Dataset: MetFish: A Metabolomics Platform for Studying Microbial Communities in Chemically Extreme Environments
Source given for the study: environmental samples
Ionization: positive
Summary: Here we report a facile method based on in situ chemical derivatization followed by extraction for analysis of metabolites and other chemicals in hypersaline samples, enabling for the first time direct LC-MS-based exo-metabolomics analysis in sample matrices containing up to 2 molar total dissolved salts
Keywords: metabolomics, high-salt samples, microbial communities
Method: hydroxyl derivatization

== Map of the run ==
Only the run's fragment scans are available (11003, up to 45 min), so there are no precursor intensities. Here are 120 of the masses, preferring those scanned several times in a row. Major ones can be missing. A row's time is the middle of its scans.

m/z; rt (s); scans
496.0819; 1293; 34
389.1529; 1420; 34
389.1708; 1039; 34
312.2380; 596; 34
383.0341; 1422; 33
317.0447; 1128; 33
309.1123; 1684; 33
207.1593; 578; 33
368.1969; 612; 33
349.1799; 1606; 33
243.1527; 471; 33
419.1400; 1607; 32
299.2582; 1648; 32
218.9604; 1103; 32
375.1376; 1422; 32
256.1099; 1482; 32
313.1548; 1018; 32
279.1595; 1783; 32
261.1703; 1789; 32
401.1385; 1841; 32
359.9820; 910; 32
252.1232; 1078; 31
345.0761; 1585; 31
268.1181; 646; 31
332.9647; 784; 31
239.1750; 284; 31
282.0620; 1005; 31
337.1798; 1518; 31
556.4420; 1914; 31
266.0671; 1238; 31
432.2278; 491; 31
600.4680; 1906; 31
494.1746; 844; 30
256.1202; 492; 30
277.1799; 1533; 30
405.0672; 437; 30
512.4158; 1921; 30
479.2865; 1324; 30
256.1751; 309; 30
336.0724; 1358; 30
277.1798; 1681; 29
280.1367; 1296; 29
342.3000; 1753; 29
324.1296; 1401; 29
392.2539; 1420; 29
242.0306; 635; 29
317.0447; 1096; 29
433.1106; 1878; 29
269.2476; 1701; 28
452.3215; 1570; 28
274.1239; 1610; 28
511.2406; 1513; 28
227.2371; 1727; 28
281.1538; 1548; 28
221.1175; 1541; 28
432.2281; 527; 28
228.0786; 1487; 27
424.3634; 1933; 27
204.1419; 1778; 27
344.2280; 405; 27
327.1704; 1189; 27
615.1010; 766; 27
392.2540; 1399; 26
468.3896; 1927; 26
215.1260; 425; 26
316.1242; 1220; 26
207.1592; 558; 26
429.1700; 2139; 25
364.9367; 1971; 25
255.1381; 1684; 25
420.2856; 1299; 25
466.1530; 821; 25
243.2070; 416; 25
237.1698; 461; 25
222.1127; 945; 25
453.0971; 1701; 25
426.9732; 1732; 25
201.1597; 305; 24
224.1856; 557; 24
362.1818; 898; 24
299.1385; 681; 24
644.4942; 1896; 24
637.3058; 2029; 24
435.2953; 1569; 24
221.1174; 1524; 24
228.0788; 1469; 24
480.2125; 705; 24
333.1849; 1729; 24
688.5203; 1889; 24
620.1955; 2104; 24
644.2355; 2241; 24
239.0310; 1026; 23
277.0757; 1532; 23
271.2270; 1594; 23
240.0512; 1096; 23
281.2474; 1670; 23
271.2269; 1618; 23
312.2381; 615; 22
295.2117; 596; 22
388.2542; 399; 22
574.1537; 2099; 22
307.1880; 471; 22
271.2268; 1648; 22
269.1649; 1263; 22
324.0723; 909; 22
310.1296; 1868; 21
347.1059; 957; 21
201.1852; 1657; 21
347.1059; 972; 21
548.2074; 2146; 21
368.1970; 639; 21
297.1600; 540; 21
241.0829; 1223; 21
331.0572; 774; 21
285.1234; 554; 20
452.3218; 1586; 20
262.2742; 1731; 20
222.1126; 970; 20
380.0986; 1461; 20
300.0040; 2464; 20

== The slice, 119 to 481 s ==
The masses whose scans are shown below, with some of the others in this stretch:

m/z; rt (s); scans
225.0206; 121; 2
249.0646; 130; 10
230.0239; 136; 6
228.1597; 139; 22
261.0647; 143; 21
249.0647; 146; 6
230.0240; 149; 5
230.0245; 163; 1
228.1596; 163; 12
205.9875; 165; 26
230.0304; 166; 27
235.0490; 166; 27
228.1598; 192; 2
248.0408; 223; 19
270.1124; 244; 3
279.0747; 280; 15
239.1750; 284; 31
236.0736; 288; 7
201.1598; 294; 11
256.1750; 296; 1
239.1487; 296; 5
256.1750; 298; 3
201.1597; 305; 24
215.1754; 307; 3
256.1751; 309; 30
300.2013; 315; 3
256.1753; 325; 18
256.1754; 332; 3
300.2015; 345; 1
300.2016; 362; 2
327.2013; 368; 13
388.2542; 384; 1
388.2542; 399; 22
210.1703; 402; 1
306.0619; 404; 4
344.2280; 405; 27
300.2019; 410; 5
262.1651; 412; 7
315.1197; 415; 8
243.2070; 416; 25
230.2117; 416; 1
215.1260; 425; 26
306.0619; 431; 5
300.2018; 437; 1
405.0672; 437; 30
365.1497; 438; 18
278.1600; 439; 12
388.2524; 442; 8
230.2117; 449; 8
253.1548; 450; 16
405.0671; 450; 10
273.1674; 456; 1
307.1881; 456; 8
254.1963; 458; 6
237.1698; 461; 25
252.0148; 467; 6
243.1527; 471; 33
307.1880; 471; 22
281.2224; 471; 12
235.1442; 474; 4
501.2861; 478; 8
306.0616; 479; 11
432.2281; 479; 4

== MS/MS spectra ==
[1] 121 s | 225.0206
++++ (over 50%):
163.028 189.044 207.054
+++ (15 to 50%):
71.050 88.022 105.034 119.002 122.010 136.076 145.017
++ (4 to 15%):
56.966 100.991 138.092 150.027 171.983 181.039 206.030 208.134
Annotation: Neutral losses: HCl to 189.044. Low-mass fragments fit 71.050 C4H7O+.

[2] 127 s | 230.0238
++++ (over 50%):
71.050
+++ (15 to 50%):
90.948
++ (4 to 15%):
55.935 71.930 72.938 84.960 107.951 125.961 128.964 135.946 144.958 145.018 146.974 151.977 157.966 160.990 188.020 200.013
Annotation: Likely inorganic or metal-containing ion.

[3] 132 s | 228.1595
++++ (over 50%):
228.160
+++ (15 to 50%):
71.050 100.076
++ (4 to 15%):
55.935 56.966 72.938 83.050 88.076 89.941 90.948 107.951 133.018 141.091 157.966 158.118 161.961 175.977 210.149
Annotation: Ion formula C12H22NO3+; adduct and structure open.

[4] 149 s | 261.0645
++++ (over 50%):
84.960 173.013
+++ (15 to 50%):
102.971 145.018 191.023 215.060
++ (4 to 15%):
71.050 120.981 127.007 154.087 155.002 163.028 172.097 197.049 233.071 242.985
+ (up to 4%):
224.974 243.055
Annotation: Likely calcium adduct ion: CaC9H17O6+.

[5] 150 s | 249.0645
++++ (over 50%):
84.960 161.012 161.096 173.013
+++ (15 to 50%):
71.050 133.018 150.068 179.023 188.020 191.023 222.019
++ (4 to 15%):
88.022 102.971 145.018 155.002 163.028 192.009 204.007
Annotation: Likely calcium adduct ion: CaC9H16NO3Na+.

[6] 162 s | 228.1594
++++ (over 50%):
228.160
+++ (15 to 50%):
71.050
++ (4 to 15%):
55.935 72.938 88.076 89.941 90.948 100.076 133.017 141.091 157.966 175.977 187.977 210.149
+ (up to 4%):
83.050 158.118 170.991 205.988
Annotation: Ion formula C12H22NO3+; adduct and structure open.

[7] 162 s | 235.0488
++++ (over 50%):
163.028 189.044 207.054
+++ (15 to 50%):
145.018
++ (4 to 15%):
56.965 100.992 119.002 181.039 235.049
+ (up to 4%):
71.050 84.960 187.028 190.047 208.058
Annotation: Likely metal adduct ion.

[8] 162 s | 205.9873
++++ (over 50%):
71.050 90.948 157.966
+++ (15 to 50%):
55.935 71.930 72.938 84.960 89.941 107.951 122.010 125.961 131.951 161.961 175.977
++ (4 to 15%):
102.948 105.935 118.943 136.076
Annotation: Likely inorganic or metal-containing ion.

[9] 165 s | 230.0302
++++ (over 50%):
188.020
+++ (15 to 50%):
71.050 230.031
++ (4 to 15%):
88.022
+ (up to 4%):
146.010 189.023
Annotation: Ion formula probably C9H12NO2S2+.
Chance of each structure for C9H11NO2S2 [M+H]+: CC(=O)C(C(C)=O)=C1SCC(=S)N1C (in silico), p=13%; none of these, p=87%
Assigned peaks: 71.050: C4H7O+; 88.022: C3H6NS+; 188.020: C7H10NOS2+; 230.031: C9H12NO2S2+ precursor

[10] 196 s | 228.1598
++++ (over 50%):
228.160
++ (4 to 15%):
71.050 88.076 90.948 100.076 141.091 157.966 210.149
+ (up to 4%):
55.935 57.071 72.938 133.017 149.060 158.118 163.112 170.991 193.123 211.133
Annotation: Ion formula C12H22NO3+; adduct and structure open.
Assigned peaks: 57.071: C4H9+; 71.050: C4H7O+; 88.076: C4H10NO+; 100.076: C5H10NO+; 141.091: C8H13O2+; 158.118: C8H16NO2+; 163.112: C11H15O+; 193.123: C12H17O2+; 210.149: C12H20NO2+; 211.133: C12H19O3+; 228.160: C12H22NO3+ precursor

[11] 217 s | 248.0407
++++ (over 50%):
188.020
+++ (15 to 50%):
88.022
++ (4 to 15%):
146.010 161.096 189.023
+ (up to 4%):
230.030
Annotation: Ranked ion formulas (unconfirmed): C8H10NO8+, score 0.92. The first would be C8H9NO8 as [M+H]+. Assuming C8H10NO8+: fragments: 188.020 C6H6NO6+, 146.010 C4H4NO5+. Neutral losses: C2H4O2 to 188.020.

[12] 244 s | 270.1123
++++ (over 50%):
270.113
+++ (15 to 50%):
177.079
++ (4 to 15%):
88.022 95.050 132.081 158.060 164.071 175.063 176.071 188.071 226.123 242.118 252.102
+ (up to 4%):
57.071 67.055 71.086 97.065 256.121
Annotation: Ion formula C16H16NO3+; adduct and structure open.
Assigned peaks: 57.071: C4H9+; 67.055: C5H7+; 95.050: C6H7O+; 97.065: C6H9O+; 132.081: C9H10N+; 158.060: C10H8NO+; 164.071: C9H10NO2+; 175.063: C10H9NO2+•; 176.071: C10H10NO2+; 177.079: C10H11NO2+•; 188.071: C11H10NO2+; 226.123: C15H16NO+; 242.118: C15H16NO2+; 270.113: C16H16NO3+ precursor

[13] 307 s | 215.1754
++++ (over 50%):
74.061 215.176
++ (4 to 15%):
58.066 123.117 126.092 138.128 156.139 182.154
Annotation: Ion C11H23N2O2+, likely [M+H]+ of C11H22N2O2; structure open.
Chance of each structure for C11H22N2O2 [M+H]+: N-(1-hydroxy-2,2,6,6-tetramethylpiperidin-4-yl)acetamide, CC(=O)NC1CC(C)(C)N(O)C(C)(C)C1, p=42%; N-(1-hydroxy-2,2,6,6-tetramethylpiperidin-3-yl)acetamide, CC(=O)NC1CCC(C)(C)N(O)C1(C)C, p=17%; CC(=O)NCC1CC(C)(C)N(O)C1(C)C, p=6%; N-(1-hydroxy-2,2,3,3-tetramethylpiperidin-4-yl)acetamide, CC(=O)NC1CCN(O)C(C)(C)C1(C)C, p=6%; N-(1-hydroxy-2,2,4,6-tetramethylpiperidin-4-yl)acetamide, CC(=O)NC1(C)CC(C)N(O)C(C)(C)C1, p=5%; none of these, p=24%
Assigned peaks: 58.066: C3H8N+; 74.061: C3H8NO+; 123.117: C9H15+; 126.092: C7H12NO+; 138.128: C9H16N+; 156.139: C9H18NO+; 215.176: C11H23N2O2+ precursor

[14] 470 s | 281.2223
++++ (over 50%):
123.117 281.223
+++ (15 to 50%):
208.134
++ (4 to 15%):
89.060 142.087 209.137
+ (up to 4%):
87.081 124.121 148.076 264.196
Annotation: Ion formula C16H29N2O2+; adduct and structure open.
Chance of each structure for C16H28N2O2 [M+H]+: CC(C)C1CC(=O)N(C2CC(C)(C)NC(C)(C)C2)C1=O, p=14%; CCCC1CC(=O)N(C2CC(C)(C)NC(C)(C)C2)C1=O, p=8%; none of these, p=78%
Assigned peaks: 123.117: C9H15+; 142.087: C7H12NO2+; 148.076: C9H10NO+; 208.134: C12H18NO2+; 281.223: C16H29N2O2+ precursor

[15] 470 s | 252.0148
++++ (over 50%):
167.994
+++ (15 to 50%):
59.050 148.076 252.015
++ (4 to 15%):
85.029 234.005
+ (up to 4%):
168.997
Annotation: Ion C11H10NO2S2+, likely [M+H]+ of C11H9NO2S2; structure open. Class: Benzothiazoles.
Chance of each structure for C11H9NO2S2 [M+H]+: 4-(1,3-benzothiazol-2-ylsulfanyl)but-2-enoic acid, O=C(O)C=CCSc1nc2ccccc2s1, p=10%; none of these, p=90%
Assigned peaks: 85.029: C4H5O2+; 148.076: C9H10NO+; 167.994: C7H6NS2+; 234.005: C11H8NOS2+; 252.015: C11H10NO2S2+ precursor

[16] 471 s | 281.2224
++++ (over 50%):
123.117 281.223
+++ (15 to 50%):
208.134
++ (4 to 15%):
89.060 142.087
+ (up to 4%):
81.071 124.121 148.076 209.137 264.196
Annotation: Ion formula C16H29N2O2+; adduct and structure open.
Chance of each structure for C16H28N2O2 [M+H]+: CC(C)C1CC(=O)N(C2CC(C)(C)NC(C)(C)C2)C1=O, p=14%; CCCC1CC(=O)N(C2CC(C)(C)NC(C)(C)C2)C1=O, p=8%; none of these, p=78%
Assigned peaks: 123.117: C9H15+; 142.087: C7H12NO2+; 208.134: C12H18NO2+; 264.196: C16H26NO2+; 281.223: C16H29N2O2+ precursor

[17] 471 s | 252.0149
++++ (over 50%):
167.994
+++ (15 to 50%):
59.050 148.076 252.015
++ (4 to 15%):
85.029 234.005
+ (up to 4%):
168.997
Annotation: Ion formula probably C11H10NO2S2+. Class: Benzothiazoles.
Assigned peaks: 85.029: C4H5O2+; 148.076: C9H10NO+; 167.994: C7H6NS2+; 234.005: C11H8NOS2+; 252.015: C11H10NO2S2+ precursor

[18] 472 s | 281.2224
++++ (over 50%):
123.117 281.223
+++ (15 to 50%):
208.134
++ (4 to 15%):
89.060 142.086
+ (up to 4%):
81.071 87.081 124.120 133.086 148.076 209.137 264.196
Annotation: Ion formula C16H29N2O2+; adduct and structure open.
Chance of each structure for C16H28N2O2 [M+H]+: CC(C)C1CC(=O)N(C2CC(C)(C)NC(C)(C)C2)C1=O, p=14%; CCCC1CC(=O)N(C2CC(C)(C)NC(C)(C)C2)C1=O, p=8%; none of these, p=78%
Assigned peaks: 123.117: C9H15+; 142.086: C7H12NO2+; 148.076: C9H10NO+; 208.134: C12H18NO2+; 264.196: C16H26NO2+; 281.223: C16H29N2O2+ precursor

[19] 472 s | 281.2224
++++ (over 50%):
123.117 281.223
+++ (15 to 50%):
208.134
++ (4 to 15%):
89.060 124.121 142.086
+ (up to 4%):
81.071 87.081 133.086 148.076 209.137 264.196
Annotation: Ion formula C16H29N2O2+; adduct and structure open.
Chance of each structure for C16H28N2O2 [M+H]+: CC(C)C1CC(=O)N(C2CC(C)(C)NC(C)(C)C2)C1=O, p=14%; CCCC1CC(=O)N(C2CC(C)(C)NC(C)(C)C2)C1=O, p=8%; none of these, p=78%
Assigned peaks: 123.117: C9H15+; 142.086: C7H12NO2+; 208.134: C12H18NO2+; 281.223: C16H29N2O2+ precursor

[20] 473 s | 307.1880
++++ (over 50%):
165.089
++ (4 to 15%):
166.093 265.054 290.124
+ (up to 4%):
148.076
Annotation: Ion formula C16H28NaO4+; adduct and structure open.
Assigned peaks: 165.089: C8H14NaO2+

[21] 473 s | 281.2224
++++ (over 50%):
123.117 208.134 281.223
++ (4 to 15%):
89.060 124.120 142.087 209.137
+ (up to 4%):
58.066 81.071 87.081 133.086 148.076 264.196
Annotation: Ion formula C16H29N2O2+; adduct and structure open.
Chance of each structure for C16H28N2O2 [M+H]+: CC(C)C1CC(=O)N(C2CC(C)(C)NC(C)(C)C2)C1=O, p=14%; CCCC1CC(=O)N(C2CC(C)(C)NC(C)(C)C2)C1=O, p=8%; none of these, p=78%
Assigned peaks: 123.117: C9H15+; 142.087: C7H12NO2+; 148.076: C9H10NO+; 208.134: C12H18NO2+; 281.223: C16H29N2O2+ precursor

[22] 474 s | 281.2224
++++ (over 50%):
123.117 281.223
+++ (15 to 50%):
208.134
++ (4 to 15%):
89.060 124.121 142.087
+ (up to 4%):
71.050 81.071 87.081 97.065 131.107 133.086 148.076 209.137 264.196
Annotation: Ion formula C16H29N2O2+; adduct and structure open.
Chance of each structure for C16H28N2O2 [M+H]+: CC(C)C1CC(=O)N(C2CC(C)(C)NC(C)(C)C2)C1=O, p=14%; CCCC1CC(=O)N(C2CC(C)(C)NC(C)(C)C2)C1=O, p=8%; none of these, p=78%
Assigned peaks: 81.071: C6H9+; 87.081: C5H11O+; 123.117: C9H15+; 142.087: C7H12NO2+; 148.076: C9H10NO+; 208.134: C12H18NO2+; 281.223: C16H29N2O2+ precursor

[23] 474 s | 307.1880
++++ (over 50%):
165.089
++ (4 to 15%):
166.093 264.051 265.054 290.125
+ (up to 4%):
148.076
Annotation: Ion formula C16H28NaO4+; adduct and structure open.
Assigned peaks: 165.089: C8H14NaO2+

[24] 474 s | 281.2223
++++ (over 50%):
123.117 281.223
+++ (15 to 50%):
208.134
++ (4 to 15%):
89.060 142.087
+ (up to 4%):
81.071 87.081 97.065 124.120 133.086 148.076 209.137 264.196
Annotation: Ion formula C16H29N2O2+; adduct and structure open.
Chance of each structure for C16H28N2O2 [M+H]+: CC(C)C1CC(=O)N(C2CC(C)(C)NC(C)(C)C2)C1=O, p=14%; CCCC1CC(=O)N(C2CC(C)(C)NC(C)(C)C2)C1=O, p=8%; none of these, p=78%
Assigned peaks: 81.071: C6H9+; 87.081: C5H11O+; 97.065: C6H9O+; 123.117: C9H15+; 142.087: C7H12NO2+; 148.076: C9H10NO+; 208.134: C12H18NO2+; 281.223: C16H29N2O2+ precursor

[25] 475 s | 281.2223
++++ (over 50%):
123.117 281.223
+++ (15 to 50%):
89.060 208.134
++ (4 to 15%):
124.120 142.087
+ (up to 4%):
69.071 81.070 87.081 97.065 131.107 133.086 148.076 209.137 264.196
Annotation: Ion formula C16H29N2O2+; adduct and structure open.
Chance of each structure for C16H28N2O2 [M+H]+: CC(C)C1CC(=O)N(C2CC(C)(C)NC(C)(C)C2)C1=O, p=14%; CCCC1CC(=O)N(C2CC(C)(C)NC(C)(C)C2)C1=O, p=8%; none of these, p=78%
Assigned peaks: 87.081: C5H11O+; 123.117: C9H15+; 142.087: C7H12NO2+; 148.076: C9H10NO+; 208.134: C12H18NO2+; 281.223: C16H29N2O2+ precursor

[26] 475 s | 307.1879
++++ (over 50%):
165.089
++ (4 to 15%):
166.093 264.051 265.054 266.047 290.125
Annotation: Ion formula C16H28NaO4+; adduct and structure open.
Assigned peaks: 165.089: C8H14NaO2+

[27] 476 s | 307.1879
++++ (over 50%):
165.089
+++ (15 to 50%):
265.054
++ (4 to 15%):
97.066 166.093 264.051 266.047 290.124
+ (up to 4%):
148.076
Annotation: Ion formula C16H28NaO4+; adduct and structure open.
Assigned peaks: 97.066: C6H9O+; 165.089: C8H14NaO2+

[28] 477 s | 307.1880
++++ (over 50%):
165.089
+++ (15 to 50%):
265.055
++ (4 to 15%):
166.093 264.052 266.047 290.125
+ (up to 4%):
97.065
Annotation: Ion formula C16H28NaO4+; adduct and structure open.
Assigned peaks: 165.089: C8H14NaO2+

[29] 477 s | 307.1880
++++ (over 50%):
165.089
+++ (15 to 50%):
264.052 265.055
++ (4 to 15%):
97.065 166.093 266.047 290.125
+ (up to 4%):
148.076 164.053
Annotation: Ion formula C16H28NaO4+; adduct and structure open.
Assigned peaks: 97.065: C6H9O+; 165.089: C8H14NaO2+

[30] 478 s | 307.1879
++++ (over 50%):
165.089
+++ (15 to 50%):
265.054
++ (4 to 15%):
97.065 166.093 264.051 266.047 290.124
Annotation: Ion formula C16H28NaO4+; adduct and structure open.
Assigned peaks: 97.065: C6H9O+; 165.089: C8H14NaO2+

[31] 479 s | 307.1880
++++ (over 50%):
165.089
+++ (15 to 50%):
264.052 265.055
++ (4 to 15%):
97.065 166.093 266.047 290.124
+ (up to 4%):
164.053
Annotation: Ion formula C16H28NaO4+; adduct and structure open.
Assigned peaks: 97.065: C6H9O+; 165.089: C8H14NaO2+

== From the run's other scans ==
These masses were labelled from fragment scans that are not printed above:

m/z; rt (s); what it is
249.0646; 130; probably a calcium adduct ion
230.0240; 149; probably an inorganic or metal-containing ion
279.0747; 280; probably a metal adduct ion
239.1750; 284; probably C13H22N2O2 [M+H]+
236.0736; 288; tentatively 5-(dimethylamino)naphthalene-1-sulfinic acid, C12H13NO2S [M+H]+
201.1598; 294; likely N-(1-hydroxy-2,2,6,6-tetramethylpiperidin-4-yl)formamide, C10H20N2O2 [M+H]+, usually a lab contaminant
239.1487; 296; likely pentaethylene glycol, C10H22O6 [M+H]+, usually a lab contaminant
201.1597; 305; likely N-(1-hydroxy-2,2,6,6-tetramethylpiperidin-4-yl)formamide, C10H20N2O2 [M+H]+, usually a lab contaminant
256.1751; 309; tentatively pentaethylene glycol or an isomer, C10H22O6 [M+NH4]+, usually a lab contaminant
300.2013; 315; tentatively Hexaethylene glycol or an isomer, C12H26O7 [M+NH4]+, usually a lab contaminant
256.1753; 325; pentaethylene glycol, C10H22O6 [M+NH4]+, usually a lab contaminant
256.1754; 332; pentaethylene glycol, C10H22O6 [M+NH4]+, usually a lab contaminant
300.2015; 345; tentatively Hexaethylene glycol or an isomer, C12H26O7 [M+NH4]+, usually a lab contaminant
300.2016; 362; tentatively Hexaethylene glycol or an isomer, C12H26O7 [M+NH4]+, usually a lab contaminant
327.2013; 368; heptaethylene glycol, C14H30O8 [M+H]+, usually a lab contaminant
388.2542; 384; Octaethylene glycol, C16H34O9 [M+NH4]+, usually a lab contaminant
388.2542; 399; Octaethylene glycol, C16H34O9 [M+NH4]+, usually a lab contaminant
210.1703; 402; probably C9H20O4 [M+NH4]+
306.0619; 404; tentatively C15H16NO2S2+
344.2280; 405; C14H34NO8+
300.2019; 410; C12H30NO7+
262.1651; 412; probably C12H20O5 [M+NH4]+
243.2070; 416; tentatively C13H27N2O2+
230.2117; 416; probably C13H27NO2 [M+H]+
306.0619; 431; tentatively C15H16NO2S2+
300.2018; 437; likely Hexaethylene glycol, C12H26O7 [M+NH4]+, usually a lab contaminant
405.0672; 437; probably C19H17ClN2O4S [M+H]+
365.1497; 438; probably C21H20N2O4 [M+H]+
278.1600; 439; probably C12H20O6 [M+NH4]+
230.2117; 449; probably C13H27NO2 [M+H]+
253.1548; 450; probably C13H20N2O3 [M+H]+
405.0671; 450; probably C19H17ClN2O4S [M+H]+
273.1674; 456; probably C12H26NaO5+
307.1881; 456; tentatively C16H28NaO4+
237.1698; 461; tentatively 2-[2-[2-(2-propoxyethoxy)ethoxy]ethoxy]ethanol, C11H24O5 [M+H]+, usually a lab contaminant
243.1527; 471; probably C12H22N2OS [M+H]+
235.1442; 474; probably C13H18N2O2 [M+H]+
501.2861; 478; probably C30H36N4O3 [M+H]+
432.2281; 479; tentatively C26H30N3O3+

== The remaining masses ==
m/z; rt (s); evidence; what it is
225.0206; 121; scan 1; unknown
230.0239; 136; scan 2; probably an inorganic or metal-containing ion
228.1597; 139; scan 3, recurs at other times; probably C12H22NO3+ (perhaps background, or a peak's tail)
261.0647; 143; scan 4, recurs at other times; probably a calcium adduct ion (perhaps background, or a peak's tail)
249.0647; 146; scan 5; probably a calcium adduct ion
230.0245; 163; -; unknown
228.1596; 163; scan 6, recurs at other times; probably C12H22NO3+ (perhaps background, or a peak's tail)
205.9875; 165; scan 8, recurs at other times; probably an inorganic or metal-containing ion (perhaps background, or a peak's tail)
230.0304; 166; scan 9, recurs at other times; tentatively C9H12NO2S2+ (perhaps background, or a peak's tail)
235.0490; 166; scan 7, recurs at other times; probably a metal adduct ion (perhaps background, or a peak's tail)
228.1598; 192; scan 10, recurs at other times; C12H22NO3+ (perhaps background, or a peak's tail)
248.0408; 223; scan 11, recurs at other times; unknown (perhaps background, or a peak's tail)
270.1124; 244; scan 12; C16H16NO3+
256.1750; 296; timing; probably [M+NH4]+ of the molecule that gives 239.1487 (likely pentaethylene glycol), usually a lab contaminant
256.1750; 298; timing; probably [M+NH4]+ of the molecule that gives 239.1487 (likely pentaethylene glycol), usually a lab contaminant
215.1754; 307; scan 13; probably C11H22N2O2 [M+H]+
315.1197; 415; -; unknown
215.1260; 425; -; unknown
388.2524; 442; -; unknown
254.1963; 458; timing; probably [M+NH4]+ of the molecule that gives 237.1698 (C11H24O5), usually a lab contaminant
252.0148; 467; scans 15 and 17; probably C11H9NO2S2 [M+H]+
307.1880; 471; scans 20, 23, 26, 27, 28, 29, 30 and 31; C16H28NaO4+
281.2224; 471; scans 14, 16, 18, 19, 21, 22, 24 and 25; C16H29N2O2+
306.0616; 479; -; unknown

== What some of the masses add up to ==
- At 296 s, 3 masses probably come from one molecule, likely pentaethylene glycol (C10H22O6), usually a lab contaminant: 239.1487 [M+H]+, 256.1750 [M+NH4]+ and 256.1750 [M+NH4]+.
- At 461 s, 2 masses probably come from one molecule, tentatively 2-[2-[2-(2-propoxyethoxy)ethoxy]ethoxy]ethanol (C11H24O5), usually a lab contaminant: 237.1698 [M+H]+ and 254.1963 [M+NH4]+.